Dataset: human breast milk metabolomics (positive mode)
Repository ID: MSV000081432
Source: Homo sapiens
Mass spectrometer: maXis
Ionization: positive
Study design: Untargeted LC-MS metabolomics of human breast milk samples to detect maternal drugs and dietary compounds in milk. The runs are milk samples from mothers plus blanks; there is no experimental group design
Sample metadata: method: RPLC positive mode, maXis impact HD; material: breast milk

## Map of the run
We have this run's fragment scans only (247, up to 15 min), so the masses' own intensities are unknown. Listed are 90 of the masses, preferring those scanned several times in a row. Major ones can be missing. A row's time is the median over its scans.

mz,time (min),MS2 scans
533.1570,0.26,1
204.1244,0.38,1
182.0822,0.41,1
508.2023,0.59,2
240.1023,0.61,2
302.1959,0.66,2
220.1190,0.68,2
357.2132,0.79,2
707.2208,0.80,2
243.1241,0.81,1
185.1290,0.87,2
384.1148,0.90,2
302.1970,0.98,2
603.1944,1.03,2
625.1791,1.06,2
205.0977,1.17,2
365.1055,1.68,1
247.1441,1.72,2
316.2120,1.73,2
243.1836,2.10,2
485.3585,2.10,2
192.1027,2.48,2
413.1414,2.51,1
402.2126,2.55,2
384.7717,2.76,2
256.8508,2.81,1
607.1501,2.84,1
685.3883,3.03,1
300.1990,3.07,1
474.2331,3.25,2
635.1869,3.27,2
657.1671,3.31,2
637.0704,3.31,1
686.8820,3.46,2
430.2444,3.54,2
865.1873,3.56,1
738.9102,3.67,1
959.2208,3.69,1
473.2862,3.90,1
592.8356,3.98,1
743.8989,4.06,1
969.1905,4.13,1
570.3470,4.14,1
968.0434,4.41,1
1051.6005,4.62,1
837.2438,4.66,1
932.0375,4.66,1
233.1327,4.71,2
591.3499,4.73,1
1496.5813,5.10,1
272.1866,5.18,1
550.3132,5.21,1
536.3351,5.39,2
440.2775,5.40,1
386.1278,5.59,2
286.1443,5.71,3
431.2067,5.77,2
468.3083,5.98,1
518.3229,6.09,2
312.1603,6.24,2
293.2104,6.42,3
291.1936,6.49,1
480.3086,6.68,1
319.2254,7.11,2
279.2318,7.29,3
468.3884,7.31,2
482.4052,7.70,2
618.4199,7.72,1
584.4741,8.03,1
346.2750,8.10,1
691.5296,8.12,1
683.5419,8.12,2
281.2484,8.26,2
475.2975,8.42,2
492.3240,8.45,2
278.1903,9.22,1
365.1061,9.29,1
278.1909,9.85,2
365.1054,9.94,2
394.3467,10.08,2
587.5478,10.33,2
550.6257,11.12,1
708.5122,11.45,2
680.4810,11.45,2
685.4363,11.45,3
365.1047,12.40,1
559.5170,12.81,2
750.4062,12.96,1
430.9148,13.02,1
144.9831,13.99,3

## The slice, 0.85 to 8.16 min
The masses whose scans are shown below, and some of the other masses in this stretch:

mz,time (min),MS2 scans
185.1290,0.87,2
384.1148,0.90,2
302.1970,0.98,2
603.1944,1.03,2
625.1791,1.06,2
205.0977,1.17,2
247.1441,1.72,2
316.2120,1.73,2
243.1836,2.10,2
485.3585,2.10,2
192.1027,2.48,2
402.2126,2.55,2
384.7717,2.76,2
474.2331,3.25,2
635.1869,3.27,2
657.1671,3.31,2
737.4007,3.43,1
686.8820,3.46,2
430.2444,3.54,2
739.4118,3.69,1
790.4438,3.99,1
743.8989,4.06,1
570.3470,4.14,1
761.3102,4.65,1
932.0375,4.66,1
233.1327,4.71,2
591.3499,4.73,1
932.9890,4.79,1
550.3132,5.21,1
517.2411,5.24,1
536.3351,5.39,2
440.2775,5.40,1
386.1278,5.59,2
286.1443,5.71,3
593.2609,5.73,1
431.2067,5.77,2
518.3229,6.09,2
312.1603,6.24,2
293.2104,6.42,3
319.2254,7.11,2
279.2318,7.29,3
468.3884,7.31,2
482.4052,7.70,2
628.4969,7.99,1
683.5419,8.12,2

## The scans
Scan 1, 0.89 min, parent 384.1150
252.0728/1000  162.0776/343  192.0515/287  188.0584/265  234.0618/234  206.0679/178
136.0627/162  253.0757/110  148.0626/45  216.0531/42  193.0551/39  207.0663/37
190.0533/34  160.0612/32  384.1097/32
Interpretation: C14H17N5O8, [M+H]+: S-N6-succinyladenosine or an isomer (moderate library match). O=C(O)CC(Nc1ncnc2c1ncn2C1OC(CO)C(O)C1O)C(=O)O. (Nucleosides, nucleotides, and analogues / Purine nucleosides).
Peak formulas, by exact mass: 252.0728 C9H10N5O4+ loss of C5H8O4 | 216.0531 C9H6N5O2+ loss of C5H12O6 | 148.0626 C6H6N5+ | 136.0627 C5H6N5+

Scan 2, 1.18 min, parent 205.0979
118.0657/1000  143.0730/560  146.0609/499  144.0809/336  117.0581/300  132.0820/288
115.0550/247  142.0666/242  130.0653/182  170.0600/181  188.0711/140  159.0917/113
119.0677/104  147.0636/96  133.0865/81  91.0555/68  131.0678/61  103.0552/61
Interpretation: Putatively Tryptophan (C11H12N2O2, [M+H]+): NC(Cc1c[nH]c2ccccc12)C(=O)O A positional isomer or stereoisomer could give the same spectrum. (Organoheterocyclic compounds / Indoles and derivatives).
Peak formulas, by exact mass: 188.0711 C11H10NO2+ loss of NH3 | 170.0600 C11H8NO+ loss of H2O + NH3 | 159.0917 C10H11N2+ tryptophan immonium | 146.0609 C9H8NO+ loss of C2H5NO | 144.0809 C10H10N+ loss of CH3NO2 | 142.0666 C10H8N+ loss of CH5NO2 | 132.0820 C9H10N+ from *Cc1c[nH]c2ccccc12 | 130.0653 C9H8N+ indolylmethyl (quinolinium) | 118.0657 C8H8N+ from *c1c[nH]c2ccccc12 | 115.0550 C9H7+ loss of C2H6N2O2 | 91.0555 C7H7+ loss of C4H6N2O2

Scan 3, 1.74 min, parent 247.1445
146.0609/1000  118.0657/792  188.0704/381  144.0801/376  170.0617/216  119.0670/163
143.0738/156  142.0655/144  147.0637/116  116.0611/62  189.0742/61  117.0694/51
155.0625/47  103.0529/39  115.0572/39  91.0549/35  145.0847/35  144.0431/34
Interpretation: Composition C14H19N2O2+; not identified further. (p = 1.00). Class: Carboxylic acids and derivatives.
Peak formulas, by exact mass: 188.0704 C11H10NO2+ loss of C3H9N | 170.0617 C11H8NO+ | 146.0609 C9H8NO+ loss of C5H11NO | 144.0801 C10H10N+ loss of C4H9NO2 | 142.0655 C10H8N+ loss of C4H11NO2 | 118.0657 C8H8N+ loss of C6H11NO2 | 117.0694 C9H9+ loss of C5H10N2O2

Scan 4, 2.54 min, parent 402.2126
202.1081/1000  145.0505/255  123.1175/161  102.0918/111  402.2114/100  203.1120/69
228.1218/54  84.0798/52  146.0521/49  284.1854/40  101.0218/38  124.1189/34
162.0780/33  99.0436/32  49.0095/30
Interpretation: Likely formula C19H31NO8 ([M+H]+, ion C19H32NO8+). (p = 0.94). Class: Carboxylic acids and derivatives.
Peak formulas, by exact mass: 402.2114 C19H32NO8+ (precursor) | 228.1218 C11H18NO4+ loss of C8H14O4 | 202.1081 C9H16NO4+ | 145.0505 C6H9O4+ | 123.1175 C9H15+ | 102.0918 C5H12NO+ | 84.0798 C5H10N+
Ranked candidates for C19H31NO8 [M+H]+: CC1(C)CC(OC(=O)CCC(=O)O)CC(C)(C)N1CCOC(=O)CCC(=O)O (in silico): 22% | not listed: 78%

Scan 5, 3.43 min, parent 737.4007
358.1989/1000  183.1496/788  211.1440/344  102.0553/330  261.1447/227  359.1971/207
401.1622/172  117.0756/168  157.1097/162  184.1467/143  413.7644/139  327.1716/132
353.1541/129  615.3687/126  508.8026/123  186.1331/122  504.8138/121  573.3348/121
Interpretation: Low-mass fragments fit 102.0553 C4H8NO2+. No confident formula. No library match.

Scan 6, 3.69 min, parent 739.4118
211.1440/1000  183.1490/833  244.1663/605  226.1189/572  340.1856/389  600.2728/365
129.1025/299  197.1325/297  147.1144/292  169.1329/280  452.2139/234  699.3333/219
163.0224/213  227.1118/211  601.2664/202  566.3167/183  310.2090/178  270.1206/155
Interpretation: No confident formula. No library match.

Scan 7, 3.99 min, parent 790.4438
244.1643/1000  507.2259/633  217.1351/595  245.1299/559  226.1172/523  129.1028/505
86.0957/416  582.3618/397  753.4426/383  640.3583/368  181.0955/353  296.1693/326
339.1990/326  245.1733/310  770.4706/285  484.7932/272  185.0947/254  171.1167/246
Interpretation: Low-mass fragments fit 86.0957 C5H12N+. No confident formula. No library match.

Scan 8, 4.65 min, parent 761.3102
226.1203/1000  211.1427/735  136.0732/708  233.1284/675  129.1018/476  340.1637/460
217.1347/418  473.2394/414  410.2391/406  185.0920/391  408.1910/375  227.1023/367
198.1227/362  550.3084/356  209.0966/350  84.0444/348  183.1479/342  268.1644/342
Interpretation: No confident formula. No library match.

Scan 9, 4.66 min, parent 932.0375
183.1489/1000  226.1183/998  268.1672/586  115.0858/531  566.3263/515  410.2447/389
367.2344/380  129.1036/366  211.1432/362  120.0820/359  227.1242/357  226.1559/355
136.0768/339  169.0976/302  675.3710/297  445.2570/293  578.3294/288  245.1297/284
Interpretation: Low-mass fragments fit 115.0858 C5H11N2O+. No confident formula. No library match.

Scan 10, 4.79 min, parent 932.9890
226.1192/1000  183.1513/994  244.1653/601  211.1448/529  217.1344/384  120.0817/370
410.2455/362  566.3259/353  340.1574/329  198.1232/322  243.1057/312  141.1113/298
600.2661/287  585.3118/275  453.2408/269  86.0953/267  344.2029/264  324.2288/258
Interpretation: Low-mass fragments fit 120.0817 C8H10N+, 86.0953 C5H12N+. No confident formula. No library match.

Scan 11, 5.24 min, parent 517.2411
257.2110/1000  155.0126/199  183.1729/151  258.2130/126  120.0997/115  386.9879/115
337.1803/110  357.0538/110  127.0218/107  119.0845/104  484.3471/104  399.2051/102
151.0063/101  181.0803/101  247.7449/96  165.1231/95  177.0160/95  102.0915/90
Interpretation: Tentatively the lipid LPI 12:0 (C21H41O12P, [M+H]+). (p = 0.58).
Peak formulas, by exact mass: 399.2051 C20H31O8+ | 337.1803 C15H30O6P+ loss of C6H12O6 | 257.2110 C15H29O3+ | 183.1729 C12H23O+ | 177.0160 C2H10O7P+ | 119.0845 C9H11+

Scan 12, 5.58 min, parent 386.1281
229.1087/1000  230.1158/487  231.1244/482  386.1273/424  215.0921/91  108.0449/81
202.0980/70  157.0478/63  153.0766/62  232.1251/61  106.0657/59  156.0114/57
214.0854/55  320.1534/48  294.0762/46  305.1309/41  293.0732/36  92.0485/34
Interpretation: Likely formula C18H19N5O3S ([M+H]+, ion C18H20N5O3S+). (p = 0.95). Class: Benzene and substituted derivatives.
Peak formulas, by exact mass: 386.1273 C18H20N5O3S+ (precursor) | 320.1534 C18H18N5O+ loss of H2O2S | 231.1244 C12H15N4O+ loss of C6H5NO2S | 229.1087 C12H13N4O+ loss of C6H7NO2S | 215.0921 C11H11N4O+ loss of C7H9NO2S | 202.0980 C11H12N3O+ loss of C7H8N2O2S | 156.0114 C6H6NO2S+ | 153.0766 C6H9N4O+ | 108.0449 C6H6NO+ | 106.0657 C7H8N+
Ranked candidates for C18H19N5O3S [M+H]+: Nc1ccc(S(=O)(=O)Nc2nc3ccccc3nc2N2CCOCC2)cc1: 11% | not listed: 89%

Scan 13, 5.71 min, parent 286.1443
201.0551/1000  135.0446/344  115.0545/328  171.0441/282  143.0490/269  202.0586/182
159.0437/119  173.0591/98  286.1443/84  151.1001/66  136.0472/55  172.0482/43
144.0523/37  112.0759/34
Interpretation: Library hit: Piperine; C17H19NO3; [M+H]+; O=C(C=CC=Cc1ccc2c(c1)OCO2)N1CCCCC1. Regioisomers cannot be ruled out by MS2. (Alkaloids and derivatives).
Peak formulas, by exact mass: 286.1443 C17H20NO3+ (precursor) | 201.0551 C12H9O3+ from *C(=O)C=CC=Cc1ccc2c(c1)OCO2 | 173.0591 C11H9O2+ from *C=CC=Cc1ccc2c(c1)OCO2 | 171.0441 C11H7O2+ loss of C6H13NO | 159.0437 C10H7O2+ loss of C7H13NO | 143.0490 C10H7O+ loss of C7H13NO2 | 135.0446 C8H7O2+ loss of C9H13NO | 115.0545 C9H7+ loss of C8H13NO3 | 112.0759 C6H10NO+ from *C(=O)N1CCCCC1

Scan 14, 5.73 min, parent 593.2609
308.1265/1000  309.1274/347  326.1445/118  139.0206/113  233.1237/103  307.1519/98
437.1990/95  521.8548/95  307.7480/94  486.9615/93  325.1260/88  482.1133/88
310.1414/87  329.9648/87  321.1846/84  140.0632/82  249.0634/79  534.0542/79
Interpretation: Appears at about the same time as scan 13, and together they fit one molecule, C17H19NO3, as [M+H]+ there and [2M+Na]+ here. Likely Piperine, O=C(C=CC=Cc1ccc2c(c1)OCO2)N1CCCCC1 (C17H19NO3, [2M+Na]+). (p = 0.87). Class: Benzodioxoles. Another ion of the same compound would help confirm this.
Peak formulas, by exact mass: 325.1260 C23H17O2+ | 249.0634 C13H10N2NaO2+

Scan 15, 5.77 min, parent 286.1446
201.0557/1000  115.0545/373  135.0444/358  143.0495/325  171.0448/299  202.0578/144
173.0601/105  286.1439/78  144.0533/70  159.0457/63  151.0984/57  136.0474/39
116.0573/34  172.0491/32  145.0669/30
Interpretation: [M+H]+ of Piperine (C17H19NO3); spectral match. O=C(C=CC=Cc1ccc2c(c1)OCO2)N1CCCCC1. Class: Alkaloids and derivatives.
Peak formulas, by exact mass: 286.1439 C17H20NO3+ (precursor) | 201.0557 C12H9O3+ from *C(=O)C=CC=Cc1ccc2c(c1)OCO2 | 173.0601 C11H9O2+ from *C=CC=Cc1ccc2c(c1)OCO2 | 171.0448 C11H7O2+ loss of C6H13NO | 159.0457 C10H7O2+ loss of C7H13NO | 143.0495 C10H7O+ loss of C7H13NO2 | 135.0444 C8H7O2+ loss of C9H13NO | 115.0545 C9H7+ loss of C8H13NO3

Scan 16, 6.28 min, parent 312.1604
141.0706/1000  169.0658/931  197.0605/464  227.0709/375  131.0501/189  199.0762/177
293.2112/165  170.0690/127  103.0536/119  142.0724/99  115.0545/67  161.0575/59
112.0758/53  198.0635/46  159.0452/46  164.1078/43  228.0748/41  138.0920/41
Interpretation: Composition C19H22NO3+; not identified further. (p = 1.00). Class: Benzodioxoles.
Peak formulas, by exact mass: 227.0709 C14H11O3+ loss of C5H11N | 199.0762 C13H11O2+ loss of C6H11NO | 197.0605 C13H9O2+ loss of C6H13NO | 169.0658 C12H9O+ loss of C7H13NO2 | 164.1078 C10H14NO+ loss of C9H8O2 | 159.0452 C10H7O2+ loss of C9H15NO | 141.0706 C11H9+ loss of C8H13NO3 | 138.0920 C8H12NO+ loss of C11H10O2 | 131.0501 C9H7O+ loss of C10H15NO2 | 115.0545 C9H7+ loss of C10H15NO3 | 112.0758 C6H10NO+ | 103.0536 C8H7+

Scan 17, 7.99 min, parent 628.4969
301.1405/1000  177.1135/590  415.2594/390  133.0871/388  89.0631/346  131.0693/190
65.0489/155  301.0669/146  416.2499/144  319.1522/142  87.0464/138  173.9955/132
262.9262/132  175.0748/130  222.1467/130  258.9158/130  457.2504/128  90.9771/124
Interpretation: Tentative composition C32H70NO10+.

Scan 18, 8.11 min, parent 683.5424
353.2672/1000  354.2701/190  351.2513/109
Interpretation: Composition C38H76NaO8+; not identified further. (p = 0.99)

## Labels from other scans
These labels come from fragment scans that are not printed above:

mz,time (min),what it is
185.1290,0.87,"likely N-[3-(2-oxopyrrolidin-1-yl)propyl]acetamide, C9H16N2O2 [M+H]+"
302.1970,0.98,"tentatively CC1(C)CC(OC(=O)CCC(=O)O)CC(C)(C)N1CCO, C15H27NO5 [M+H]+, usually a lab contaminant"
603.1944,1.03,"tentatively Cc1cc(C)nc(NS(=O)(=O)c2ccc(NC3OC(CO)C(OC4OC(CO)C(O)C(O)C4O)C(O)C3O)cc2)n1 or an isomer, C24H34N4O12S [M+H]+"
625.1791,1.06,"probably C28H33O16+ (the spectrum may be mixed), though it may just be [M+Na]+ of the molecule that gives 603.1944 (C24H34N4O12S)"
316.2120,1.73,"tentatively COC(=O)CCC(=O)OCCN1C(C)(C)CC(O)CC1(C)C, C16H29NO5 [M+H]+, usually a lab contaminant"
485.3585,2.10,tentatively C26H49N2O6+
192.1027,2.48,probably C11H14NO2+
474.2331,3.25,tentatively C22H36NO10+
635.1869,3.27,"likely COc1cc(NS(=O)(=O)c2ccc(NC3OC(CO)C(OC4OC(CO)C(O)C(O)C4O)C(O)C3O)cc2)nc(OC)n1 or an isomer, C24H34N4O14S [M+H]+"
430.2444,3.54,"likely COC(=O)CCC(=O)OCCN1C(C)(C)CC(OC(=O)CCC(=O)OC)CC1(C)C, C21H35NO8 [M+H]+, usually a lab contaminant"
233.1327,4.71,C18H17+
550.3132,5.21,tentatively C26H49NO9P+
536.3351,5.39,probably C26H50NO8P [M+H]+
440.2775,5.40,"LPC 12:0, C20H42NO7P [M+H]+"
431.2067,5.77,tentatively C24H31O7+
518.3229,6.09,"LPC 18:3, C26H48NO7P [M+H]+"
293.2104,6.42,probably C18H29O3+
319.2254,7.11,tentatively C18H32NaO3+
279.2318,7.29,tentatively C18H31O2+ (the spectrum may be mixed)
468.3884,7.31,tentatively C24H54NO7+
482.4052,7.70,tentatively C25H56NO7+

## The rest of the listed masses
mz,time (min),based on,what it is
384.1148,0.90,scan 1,"tentatively S-N6-succinyladenosine or an isomer, C14H17N5O8 [M+H]+"
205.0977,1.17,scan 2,"putatively Tryptophan, C11H12N2O2 [M+H]+"
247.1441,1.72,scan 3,C14H19N2O2+
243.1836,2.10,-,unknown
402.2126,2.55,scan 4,probably C19H31NO8 [M+H]+
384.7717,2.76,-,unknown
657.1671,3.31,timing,probably [M+Na]+ of the molecule that gives 635.1869 (C24H34N4O14S)
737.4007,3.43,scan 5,unknown
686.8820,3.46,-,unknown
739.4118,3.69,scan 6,unknown
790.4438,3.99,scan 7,unknown
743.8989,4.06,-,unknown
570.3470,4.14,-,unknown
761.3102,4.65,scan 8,unknown
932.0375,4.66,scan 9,unknown
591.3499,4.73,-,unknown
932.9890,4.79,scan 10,unknown
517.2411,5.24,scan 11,"tentatively LPI 12:0, C21H41O12P [M+H]+, often an added standard"
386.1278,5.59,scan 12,probably C18H19N5O3S [M+H]+
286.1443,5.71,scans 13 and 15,"putatively Piperine, C17H19NO3 [M+H]+"
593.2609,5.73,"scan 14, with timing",probably [2M+Na]+ of the molecule that gives 286.1443 (putatively Piperine)
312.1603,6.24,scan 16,C19H22NO3+
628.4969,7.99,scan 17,tentatively C32H70NO10+
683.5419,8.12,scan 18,C38H76NaO8+

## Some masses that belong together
- At 3.27 min, 2 masses probably come from one molecule, likely COc1cc(NS(=O)(=O)c2ccc(NC3OC(CO)C(OC4OC(CO)C(O)C(O)C4O)C(O)C3O)cc2)nc(OC)n1 or an isomer (C24H34N4O14S): 635.1869 [M+H]+ and 657.1671 [M+Na]+.
- At 5.71 min, 2 masses probably come from one molecule, putatively Piperine (C17H19NO3): 286.1443 [M+H]+ and 593.2609 [2M+Na]+.